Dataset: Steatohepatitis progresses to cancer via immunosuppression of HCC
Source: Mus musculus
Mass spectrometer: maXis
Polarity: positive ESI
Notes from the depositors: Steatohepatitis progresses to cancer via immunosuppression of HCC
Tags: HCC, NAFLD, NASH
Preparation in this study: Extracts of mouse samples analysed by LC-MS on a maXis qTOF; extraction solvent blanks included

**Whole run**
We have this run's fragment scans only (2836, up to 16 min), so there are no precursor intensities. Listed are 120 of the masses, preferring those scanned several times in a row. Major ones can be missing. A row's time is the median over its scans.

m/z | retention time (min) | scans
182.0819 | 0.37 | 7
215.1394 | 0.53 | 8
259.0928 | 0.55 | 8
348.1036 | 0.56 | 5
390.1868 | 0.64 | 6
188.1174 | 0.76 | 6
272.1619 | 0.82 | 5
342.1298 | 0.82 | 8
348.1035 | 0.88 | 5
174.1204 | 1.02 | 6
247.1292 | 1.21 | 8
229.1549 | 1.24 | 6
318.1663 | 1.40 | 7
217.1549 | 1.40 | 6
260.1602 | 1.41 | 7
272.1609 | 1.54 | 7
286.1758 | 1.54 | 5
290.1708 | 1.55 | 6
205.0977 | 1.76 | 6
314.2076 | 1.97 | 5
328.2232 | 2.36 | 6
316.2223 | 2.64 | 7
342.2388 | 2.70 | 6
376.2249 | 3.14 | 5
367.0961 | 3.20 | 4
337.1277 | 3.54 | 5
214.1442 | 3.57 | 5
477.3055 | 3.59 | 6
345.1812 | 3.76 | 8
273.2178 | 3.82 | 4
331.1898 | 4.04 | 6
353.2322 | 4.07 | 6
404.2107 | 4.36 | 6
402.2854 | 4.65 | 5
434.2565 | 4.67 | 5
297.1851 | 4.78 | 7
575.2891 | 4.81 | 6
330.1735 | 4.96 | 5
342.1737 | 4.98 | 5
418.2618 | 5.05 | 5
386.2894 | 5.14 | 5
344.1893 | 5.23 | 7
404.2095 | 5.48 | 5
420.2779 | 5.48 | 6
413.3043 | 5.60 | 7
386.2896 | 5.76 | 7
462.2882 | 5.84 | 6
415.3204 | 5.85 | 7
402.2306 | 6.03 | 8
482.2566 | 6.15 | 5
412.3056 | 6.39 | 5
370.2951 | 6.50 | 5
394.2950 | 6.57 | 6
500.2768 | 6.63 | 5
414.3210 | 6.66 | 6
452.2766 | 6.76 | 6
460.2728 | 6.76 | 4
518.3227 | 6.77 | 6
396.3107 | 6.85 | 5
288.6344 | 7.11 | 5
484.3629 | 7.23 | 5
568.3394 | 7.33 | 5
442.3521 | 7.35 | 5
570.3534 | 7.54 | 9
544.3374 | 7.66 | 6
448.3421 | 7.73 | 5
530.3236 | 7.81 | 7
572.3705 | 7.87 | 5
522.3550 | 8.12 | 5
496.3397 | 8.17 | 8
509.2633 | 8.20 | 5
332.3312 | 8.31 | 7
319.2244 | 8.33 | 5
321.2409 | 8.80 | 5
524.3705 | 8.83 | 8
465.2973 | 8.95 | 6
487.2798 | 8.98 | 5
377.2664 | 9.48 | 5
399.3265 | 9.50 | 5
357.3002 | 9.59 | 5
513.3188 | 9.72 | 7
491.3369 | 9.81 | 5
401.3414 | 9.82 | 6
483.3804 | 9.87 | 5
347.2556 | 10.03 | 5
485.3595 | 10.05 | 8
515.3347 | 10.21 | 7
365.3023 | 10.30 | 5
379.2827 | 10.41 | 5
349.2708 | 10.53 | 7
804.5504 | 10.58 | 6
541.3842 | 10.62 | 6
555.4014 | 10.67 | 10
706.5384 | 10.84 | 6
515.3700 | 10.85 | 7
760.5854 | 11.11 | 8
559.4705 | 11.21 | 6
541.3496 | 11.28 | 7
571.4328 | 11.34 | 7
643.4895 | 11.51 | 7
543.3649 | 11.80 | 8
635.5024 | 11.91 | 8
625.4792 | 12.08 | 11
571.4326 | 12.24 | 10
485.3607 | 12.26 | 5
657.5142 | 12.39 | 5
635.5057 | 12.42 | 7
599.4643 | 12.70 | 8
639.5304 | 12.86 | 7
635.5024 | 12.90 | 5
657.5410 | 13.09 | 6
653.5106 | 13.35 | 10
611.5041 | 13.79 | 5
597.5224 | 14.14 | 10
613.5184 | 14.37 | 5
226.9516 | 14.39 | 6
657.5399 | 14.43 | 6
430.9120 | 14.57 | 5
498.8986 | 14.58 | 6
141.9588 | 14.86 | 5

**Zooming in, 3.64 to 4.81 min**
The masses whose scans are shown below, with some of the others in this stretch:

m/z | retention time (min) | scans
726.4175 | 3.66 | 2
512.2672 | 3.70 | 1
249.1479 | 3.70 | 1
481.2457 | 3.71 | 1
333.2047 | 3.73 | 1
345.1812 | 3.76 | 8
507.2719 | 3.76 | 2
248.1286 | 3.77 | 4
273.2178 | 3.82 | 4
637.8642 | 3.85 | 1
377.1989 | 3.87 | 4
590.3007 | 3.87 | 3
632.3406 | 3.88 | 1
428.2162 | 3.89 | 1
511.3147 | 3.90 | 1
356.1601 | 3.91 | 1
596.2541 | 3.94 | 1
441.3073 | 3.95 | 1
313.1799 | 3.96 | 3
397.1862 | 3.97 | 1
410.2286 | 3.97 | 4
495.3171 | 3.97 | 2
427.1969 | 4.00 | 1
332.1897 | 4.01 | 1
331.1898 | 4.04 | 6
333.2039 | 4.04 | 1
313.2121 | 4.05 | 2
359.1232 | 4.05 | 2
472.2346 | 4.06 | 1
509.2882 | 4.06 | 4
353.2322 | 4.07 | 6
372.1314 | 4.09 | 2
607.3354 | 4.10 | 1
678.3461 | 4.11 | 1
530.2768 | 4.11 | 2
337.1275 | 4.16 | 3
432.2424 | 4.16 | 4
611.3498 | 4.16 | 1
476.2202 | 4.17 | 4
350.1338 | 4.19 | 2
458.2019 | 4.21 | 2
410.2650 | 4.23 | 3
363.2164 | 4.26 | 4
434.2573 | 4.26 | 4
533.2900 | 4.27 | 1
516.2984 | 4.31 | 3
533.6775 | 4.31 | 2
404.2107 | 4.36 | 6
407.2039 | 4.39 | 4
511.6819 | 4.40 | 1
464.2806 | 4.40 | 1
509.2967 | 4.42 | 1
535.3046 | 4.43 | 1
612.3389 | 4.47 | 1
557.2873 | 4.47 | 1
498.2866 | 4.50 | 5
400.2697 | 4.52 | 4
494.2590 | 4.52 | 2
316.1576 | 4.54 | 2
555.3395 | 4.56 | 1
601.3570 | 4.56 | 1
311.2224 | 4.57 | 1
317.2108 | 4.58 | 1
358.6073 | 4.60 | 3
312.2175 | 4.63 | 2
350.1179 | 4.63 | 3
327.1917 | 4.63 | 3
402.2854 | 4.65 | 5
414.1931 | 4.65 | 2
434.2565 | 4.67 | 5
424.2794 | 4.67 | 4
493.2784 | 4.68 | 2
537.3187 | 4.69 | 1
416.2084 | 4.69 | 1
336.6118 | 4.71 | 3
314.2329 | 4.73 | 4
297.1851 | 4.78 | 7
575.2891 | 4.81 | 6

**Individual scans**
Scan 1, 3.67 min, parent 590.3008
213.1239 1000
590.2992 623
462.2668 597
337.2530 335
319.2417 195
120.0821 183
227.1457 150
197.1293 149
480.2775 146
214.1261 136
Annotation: Likely formula C29H43N5O6S ([M+H]+, ion C29H44N5O6S+). Confidence 0.87. Class: Polypeptides. This scan alone may not settle the call.
Fragment ions: 197.1293 C10H17N2O2+; 213.1239 C10H17N2O3+; 227.1457 C13H23OS+; 590.2992 precursor
Possible structures for C29H43N5O6S [M+H]+ (probability): CSCCC(NC(=O)C(N)C(C)C)C(=O)NC(Cc1ccccc1)C(=O)N1CCCC1C(=O)N1CCCC1C(=O)O (in silico): 0.16; not listed: 0.84

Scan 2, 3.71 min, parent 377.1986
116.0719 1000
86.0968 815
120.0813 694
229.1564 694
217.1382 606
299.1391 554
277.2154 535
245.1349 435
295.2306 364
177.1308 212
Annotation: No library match. No confident formula. By mass alone: 120.0813 C8H10N+, 86.0968 C5H12N+. Often a marker: 120.0813 (phenylalanine immonium), 86.0968 (leucine or isoleucine immonium); isomers are possible.

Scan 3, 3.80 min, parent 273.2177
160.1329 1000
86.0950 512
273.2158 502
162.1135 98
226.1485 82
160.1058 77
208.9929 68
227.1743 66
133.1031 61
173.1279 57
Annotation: Likely formula C14H28N2O3 ([M+H]+, ion C14H29N2O3+). This scan alone may not settle the call. Confidence 0.79.
Fragment ions: 160.1329 C8H18NO2+; 173.1279 C8H17N2O2+; 227.1743 C12H23N2O2+ (loss of C2H6O); 273.2158 precursor

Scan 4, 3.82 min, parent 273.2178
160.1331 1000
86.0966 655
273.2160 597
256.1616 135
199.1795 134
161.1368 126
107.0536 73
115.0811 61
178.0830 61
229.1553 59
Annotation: Likely formula C14H28N2O3 ([M+H]+, ion C14H29N2O3+). This scan alone may not settle the call. Confidence 0.73.
Fragment ions: 86.0966 C5H12N+; 160.1331 C8H18NO2+; 199.1795 C11H23N2O+ (loss of C3H6O2); 229.1553 C11H21N2O3+ (loss of C3H8); 273.2160 precursor

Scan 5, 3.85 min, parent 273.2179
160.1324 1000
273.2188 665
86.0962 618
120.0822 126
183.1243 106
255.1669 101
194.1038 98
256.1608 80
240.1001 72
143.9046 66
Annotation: Likely formula C14H28N2O3 ([M+H]+, ion C14H29N2O3+). This scan alone may not settle the call. Confidence 0.72.
Fragment ions: 86.0962 C5H12N+; 160.1324 C8H18NO2+; 273.2188 precursor

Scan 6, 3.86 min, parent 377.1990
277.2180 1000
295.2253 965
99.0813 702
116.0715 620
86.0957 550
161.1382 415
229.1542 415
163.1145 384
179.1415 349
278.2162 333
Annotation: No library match. No confident formula. By mass alone: 86.0957 C5H12N+. Often a marker: 86.0957 (leucine or isoleucine immonium); isomers are possible.

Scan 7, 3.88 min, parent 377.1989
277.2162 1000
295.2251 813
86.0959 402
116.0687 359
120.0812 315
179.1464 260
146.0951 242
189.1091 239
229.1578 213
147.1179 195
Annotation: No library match. No confident formula. By mass alone: 120.0812 C8H10N+, 86.0959 C5H12N+. Often a marker: 120.0812 (phenylalanine immonium), 86.0959 (leucine or isoleucine immonium); isomers are possible.

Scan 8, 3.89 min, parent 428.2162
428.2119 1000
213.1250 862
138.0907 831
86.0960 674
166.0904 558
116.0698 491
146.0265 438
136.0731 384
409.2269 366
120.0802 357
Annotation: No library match. No confident formula. By mass alone: 120.0802 C8H10N+, 116.0698 C5H10NO2+, 86.0960 C5H12N+. Often a marker: 120.0802 (phenylalanine immonium), 86.0960 (leucine or isoleucine immonium); isomers are possible.

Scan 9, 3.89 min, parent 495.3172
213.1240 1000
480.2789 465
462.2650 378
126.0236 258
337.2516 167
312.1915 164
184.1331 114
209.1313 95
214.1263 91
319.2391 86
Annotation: Ion formula probably C25H43N4O6+. Confidence 0.62.
Fragment ions: 184.1331 C10H18NO2+; 209.1313 C16H17+; 213.1240 C10H17N2O3+; 312.1915 C15H26N3O4+; 319.2391 C19H31N2O2+

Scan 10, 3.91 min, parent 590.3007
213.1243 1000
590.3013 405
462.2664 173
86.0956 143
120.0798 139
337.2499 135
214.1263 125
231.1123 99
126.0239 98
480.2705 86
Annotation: Likely formula C29H43N5O6S ([M+H]+, ion C29H44N5O6S+). Confidence 0.88. Class: Polypeptides. This scan alone may not settle the call.
Fragment ions: 86.0956 C5H12N+; 120.0798 C8H10N+; 213.1243 C10H17N2O3+; 231.1123 C13H15N2O2+; 337.2499 C19H33N2O3+; 590.3013 precursor

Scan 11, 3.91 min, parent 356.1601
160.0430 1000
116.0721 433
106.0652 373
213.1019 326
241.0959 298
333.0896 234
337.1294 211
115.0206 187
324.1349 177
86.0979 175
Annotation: Ion formula probably C19H22N3O4+. Much of the strong signal is not assigned to this ion.

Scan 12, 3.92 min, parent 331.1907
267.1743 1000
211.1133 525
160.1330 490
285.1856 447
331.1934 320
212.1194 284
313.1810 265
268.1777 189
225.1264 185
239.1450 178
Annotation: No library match. No confident formula. Mass differences fit H2O to 313.1810, CH2O2 to 285.1856, CH2O2 + H2O to 267.1743.

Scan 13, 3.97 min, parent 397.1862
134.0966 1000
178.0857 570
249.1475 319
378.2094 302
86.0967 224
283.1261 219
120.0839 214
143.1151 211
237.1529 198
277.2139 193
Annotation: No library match. No confident formula. By mass alone: 134.0966 C9H12N+, 86.0967 C5H12N+. Often a marker: 86.0967 (leucine or isoleucine immonium); isomers are possible.

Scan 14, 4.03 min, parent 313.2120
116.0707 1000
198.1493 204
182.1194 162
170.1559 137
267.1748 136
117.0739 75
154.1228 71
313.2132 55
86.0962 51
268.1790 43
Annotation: Likely formula C16H28N2O4 ([M+H]+, ion C16H29N2O4+). Confidence 0.99. Class: Carboxylic acids and derivatives.
Fragment ions: 86.0962 C5H12N+; 116.0707 C5H10NO2+; 154.1228 C9H16NO+; 198.1493 C11H20NO2+; 313.2132 precursor

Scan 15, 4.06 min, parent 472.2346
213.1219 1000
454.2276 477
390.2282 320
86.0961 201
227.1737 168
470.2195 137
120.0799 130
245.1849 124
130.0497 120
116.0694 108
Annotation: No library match. No confident formula. By mass alone: 130.0497 C5H8NO3+, 120.0799 C8H10N+, 86.0961 C5H12N+. Often a marker: 86.0961 (leucine or isoleucine immonium); isomers are possible.

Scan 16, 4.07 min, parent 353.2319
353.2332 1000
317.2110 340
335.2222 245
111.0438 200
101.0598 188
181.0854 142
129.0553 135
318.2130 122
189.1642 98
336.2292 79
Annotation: Composition C20H33O5+; not identified further. Confidence 1.00.
Fragment ions: 101.0598 C5H9O2+; 111.0438 C6H7O2+; 129.0553 C6H9O3+; 181.0854 C10H13O3+; 189.1642 C14H21+; 317.2110 C20H29O3+ (loss of 2 H2O); 335.2222 C20H31O4+ (loss of H2O); 336.2292 C20H32O4+•; 353.2332 precursor

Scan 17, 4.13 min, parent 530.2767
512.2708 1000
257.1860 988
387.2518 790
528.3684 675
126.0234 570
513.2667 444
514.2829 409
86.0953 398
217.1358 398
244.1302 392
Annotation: Ion formula probably C26H44NO8S+. This scan alone may not settle the call.

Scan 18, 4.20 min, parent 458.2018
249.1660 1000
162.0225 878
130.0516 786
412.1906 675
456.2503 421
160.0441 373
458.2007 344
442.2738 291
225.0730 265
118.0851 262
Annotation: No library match. No confident formula.

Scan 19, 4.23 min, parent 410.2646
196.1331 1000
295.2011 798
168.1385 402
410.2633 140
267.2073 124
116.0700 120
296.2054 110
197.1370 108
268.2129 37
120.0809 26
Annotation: Likely formula C21H35N3O5 ([M+H]+, ion C21H36N3O5+). Confidence 0.98.
Fragment ions: 116.0700 C5H10NO2+; 168.1385 C10H18NO+; 196.1331 C11H18NO2+; 267.2073 C15H27N2O2+; 295.2011 C16H27N2O3+; 410.2633 precursor

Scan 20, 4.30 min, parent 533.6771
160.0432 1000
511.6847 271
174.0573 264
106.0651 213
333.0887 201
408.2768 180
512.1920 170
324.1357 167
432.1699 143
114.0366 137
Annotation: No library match. No confident formula. By mass alone: 106.0651 C7H8N+.

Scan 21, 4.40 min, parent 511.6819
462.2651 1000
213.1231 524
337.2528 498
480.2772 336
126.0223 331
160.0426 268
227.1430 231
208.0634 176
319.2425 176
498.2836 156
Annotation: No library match. No confident formula.

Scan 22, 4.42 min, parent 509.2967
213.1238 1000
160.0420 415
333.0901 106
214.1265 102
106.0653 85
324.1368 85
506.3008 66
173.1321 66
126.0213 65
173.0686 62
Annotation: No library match. No confident formula. By mass alone: 173.1321 C13H17+, 106.0653 C7H8N+.

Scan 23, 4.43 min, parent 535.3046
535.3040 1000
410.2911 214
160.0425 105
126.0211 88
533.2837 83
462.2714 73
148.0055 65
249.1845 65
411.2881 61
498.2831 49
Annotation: Likely formula C25H46N2O8S ([M+H]+, ion C25H47N2O8S+). This scan alone may not settle the call. Confidence 0.74.
Fragment ions: 148.0055 C4H6NO3S+; 160.0425 C6H10NO2S+; 249.1845 C16H25O2+; 411.2881 C19H43N2O5S+; 535.3040 precursor
Possible structures for C25H46N2O8S [M+H]+ (probability): C[N+](C)(C)CC(CC(=O)[O-])OC(=O)CCCCCCCC=CCCCCCC(=O)NCCS(=O)(=O)O (in silico): 0.15; not listed: 0.85

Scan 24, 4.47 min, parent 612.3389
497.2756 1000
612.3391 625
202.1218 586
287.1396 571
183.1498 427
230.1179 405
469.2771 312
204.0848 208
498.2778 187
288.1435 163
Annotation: Likely formula C32H45N5O7 ([M+H]+, ion C32H46N5O7+). Confidence 0.90.
Fragment ions: 183.1498 C10H19N2O+; 202.1218 C13H16NO+; 230.1179 C14H16NO2+; 287.1396 C16H19N2O3+; 469.2771 C23H39N3O7+•; 497.2756 C27H37N4O5+; 612.3391 precursor

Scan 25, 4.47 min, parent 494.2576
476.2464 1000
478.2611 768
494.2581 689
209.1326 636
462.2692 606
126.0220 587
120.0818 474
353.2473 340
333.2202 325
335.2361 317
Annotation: Composition C26H40NO6S+; not identified further. Confidence 0.94. Class: Steroids and steroid derivatives.
Fragment ions: 126.0220 C2H8NO3S+; 209.1326 C16H17+; 333.2202 C24H29O+; 335.2361 C24H31O+; 353.2473 C24H33O2+; 476.2464 C26H38NO5S+ (loss of H2O); 494.2581 precursor

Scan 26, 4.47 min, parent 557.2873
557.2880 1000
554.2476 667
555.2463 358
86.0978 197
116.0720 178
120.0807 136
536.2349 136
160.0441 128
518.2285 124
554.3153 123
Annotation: Comes out with scan 23, and together they fit one molecule, C25H46N2O8S, as [M+H]+ there and [M+Na]+ here. Going by this scan only: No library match. No confident formula. By mass alone: 120.0807 C8H10N+. Often a marker: 120.0807 (phenylalanine immonium); isomers are possible.

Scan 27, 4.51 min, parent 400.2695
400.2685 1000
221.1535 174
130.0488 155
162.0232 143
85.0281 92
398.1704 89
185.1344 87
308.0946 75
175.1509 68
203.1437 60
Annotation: Ion formula probably C21H38NO6+.

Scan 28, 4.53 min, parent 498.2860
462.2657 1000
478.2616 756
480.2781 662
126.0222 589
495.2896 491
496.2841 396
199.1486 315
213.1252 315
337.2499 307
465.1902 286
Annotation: Ion formula probably C26H44NO6S+.

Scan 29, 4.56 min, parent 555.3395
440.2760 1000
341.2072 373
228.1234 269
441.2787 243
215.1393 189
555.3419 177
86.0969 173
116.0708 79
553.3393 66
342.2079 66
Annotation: Likely formula C27H46N4O8 ([M+H]+, ion C27H47N4O8+). Confidence 0.92. Class: Carboxylic acids and derivatives.
Fragment ions: 86.0969 C5H12N+; 116.0708 C5H10NO2+; 215.1393 C10H19N2O3+; 228.1234 C11H18NO4+; 341.2072 C17H29N2O5+; 440.2760 C22H38N3O6+; 555.3419 precursor

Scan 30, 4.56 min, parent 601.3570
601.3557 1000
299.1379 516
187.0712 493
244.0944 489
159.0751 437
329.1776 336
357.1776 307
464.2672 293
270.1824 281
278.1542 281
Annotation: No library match. No confident formula.

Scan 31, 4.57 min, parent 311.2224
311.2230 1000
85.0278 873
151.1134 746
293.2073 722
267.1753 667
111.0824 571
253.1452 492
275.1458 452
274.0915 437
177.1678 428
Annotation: Ion formula probably C18H31O4+. This scan alone may not settle the call. Much of the strong signal is not assigned to this ion.

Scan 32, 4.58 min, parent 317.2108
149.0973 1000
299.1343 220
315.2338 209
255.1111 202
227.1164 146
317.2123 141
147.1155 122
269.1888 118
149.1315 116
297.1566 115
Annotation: Likely formula C20H28O3 ([M+H]+, ion C20H29O3+).

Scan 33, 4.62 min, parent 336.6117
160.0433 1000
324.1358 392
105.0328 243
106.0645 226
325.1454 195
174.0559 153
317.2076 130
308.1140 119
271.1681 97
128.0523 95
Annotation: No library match. No confident formula. By mass alone: 106.0645 C7H8N+.

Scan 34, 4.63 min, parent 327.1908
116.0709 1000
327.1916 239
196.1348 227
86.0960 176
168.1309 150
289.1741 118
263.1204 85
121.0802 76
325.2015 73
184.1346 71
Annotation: Likely formula C16H26N2O5 ([M+H]+, ion C16H27N2O5+). Confidence 0.85. Class: Carboxylic acids and derivatives.
Fragment ions: 86.0960 C5H12N+; 116.0709 C5H10NO2+; 327.1916 precursor

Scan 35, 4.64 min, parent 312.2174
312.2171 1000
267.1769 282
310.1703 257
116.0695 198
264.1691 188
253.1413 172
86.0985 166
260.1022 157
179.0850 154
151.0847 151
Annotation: Ion formula probably C17H30NO4+. This scan alone may not settle the call. Much of the strong signal is not assigned to this ion.

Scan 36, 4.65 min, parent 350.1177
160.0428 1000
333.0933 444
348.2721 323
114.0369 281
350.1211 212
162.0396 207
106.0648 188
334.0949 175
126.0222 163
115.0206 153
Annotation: Tentatively Ampicillin, CC1(C)SC2C(NC(=O)C(N)c3ccccc3)C(=O)N2C1C(=O)O or a related isomer (C16H19N3O4S, [M+H]+). Confidence 0.58.
Fragment ions: 106.0648 C7H8N+; 114.0369 C5H8NS+; 115.0206 C5H7OS+; 126.0222 C2H8NO3S+; 160.0428 C6H10NO2S+

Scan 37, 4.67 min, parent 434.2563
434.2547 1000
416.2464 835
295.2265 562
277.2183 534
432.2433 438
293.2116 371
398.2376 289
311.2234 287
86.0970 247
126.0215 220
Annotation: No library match. No confident formula. Mass differences fit H2O to 416.2464. By mass alone: 86.0970 C5H12N+. Often a marker: 86.0970 (leucine or isoleucine immonium); isomers are possible.

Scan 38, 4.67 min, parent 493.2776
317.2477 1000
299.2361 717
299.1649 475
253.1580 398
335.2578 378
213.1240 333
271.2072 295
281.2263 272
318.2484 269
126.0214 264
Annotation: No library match. No confident formula.

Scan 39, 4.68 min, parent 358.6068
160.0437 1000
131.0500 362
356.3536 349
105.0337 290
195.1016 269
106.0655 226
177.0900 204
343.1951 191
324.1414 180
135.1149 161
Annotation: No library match. No confident formula. By mass alone: 106.0655 C7H8N+.

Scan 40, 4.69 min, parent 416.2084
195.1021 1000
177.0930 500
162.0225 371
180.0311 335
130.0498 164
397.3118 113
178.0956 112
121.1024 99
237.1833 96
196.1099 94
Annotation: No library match. No confident formula. By mass alone: 130.0498 C5H8NO3+.

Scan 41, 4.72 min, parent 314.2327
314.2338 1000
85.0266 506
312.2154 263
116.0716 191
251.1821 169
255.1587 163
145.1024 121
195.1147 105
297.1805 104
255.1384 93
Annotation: Ion formula probably C17H32NO4+. This scan alone may not settle the call.

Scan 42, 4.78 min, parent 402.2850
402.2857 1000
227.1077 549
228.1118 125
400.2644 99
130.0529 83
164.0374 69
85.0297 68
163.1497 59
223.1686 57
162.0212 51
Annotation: Ion formula probably C21H40NO6+. This scan alone may not settle the call.

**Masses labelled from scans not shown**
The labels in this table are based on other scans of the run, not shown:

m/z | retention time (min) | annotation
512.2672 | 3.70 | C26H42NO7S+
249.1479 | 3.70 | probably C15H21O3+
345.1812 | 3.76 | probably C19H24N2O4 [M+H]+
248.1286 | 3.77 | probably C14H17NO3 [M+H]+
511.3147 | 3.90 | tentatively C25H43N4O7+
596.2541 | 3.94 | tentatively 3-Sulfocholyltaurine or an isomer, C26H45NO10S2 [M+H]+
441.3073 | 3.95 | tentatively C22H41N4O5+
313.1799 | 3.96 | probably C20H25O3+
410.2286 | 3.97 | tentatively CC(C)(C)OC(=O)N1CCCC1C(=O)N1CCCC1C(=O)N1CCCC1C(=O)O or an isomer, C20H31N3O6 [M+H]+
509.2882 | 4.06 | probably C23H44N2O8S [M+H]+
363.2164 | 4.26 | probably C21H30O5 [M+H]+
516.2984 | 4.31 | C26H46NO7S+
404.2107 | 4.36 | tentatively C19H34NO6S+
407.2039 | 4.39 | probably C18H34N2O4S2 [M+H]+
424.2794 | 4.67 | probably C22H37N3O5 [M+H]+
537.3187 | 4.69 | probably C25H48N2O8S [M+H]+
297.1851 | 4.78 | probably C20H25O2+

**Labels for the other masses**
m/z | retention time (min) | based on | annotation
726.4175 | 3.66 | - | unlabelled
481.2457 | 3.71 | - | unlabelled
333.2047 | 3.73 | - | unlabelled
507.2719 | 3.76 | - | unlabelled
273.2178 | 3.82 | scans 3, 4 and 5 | probably C14H28N2O3 [M+H]+
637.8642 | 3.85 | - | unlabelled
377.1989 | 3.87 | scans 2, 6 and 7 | unlabelled
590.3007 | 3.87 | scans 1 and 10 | probably C29H43N5O6S [M+H]+
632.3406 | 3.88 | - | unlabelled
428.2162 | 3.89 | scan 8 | unlabelled
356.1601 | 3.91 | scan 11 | tentatively C19H22N3O4+ (the spectrum may be mixed)
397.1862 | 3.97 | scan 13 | unlabelled
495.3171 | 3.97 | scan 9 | tentatively C25H43N4O6+
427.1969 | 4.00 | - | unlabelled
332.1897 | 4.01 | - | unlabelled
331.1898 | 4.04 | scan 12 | unlabelled
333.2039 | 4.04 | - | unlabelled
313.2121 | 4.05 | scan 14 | probably C16H28N2O4 [M+H]+
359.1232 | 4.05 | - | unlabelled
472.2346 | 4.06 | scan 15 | unlabelled
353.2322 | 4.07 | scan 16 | C20H33O5+
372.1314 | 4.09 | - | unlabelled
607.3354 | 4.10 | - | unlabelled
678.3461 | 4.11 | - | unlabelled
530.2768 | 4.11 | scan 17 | tentatively C26H44NO8S+
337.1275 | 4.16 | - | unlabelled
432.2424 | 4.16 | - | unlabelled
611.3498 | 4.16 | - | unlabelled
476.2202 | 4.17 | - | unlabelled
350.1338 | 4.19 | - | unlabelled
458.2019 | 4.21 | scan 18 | unlabelled
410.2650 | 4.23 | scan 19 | probably C21H35N3O5 [M+H]+
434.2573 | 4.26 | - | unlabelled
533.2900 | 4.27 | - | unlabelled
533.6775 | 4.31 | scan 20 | unlabelled
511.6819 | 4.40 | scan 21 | unlabelled
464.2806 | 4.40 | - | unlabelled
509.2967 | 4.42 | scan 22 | unlabelled
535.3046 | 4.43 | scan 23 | probably C25H46N2O8S [M+H]+
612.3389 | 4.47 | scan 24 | probably C32H45N5O7 [M+H]+
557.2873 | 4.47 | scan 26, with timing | probably [M+Na]+ of the molecule that gives 535.3046 (C25H46N2O8S)
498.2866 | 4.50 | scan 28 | tentatively C26H44NO6S+
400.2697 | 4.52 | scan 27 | tentatively C21H38NO6+
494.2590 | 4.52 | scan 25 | C26H40NO6S+
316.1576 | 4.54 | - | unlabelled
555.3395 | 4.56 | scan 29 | probably C27H46N4O8 [M+H]+
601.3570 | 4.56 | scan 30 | unlabelled
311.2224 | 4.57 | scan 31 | tentatively C18H31O4+ (the spectrum may be mixed)
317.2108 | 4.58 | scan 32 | probably C20H28O3 [M+H]+
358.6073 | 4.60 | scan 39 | unlabelled
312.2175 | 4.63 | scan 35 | tentatively C17H30NO4+ (the spectrum may be mixed)
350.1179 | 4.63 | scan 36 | tentatively Ampicillin or an isomer, C16H19N3O4S [M+H]+
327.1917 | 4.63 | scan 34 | probably C16H26N2O5 [M+H]+
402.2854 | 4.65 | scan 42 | tentatively C21H40NO6+
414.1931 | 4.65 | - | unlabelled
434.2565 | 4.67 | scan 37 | unlabelled
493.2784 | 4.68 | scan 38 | unlabelled
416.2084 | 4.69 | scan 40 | unlabelled
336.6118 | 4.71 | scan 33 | unlabelled
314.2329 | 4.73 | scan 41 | tentatively C17H32NO4+
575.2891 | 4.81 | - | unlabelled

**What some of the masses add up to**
- At 4.43 min, 2 masses probably come from one molecule, C25H46N2O8S: 535.3046 [M+H]+ and 557.2873 [M+Na]+.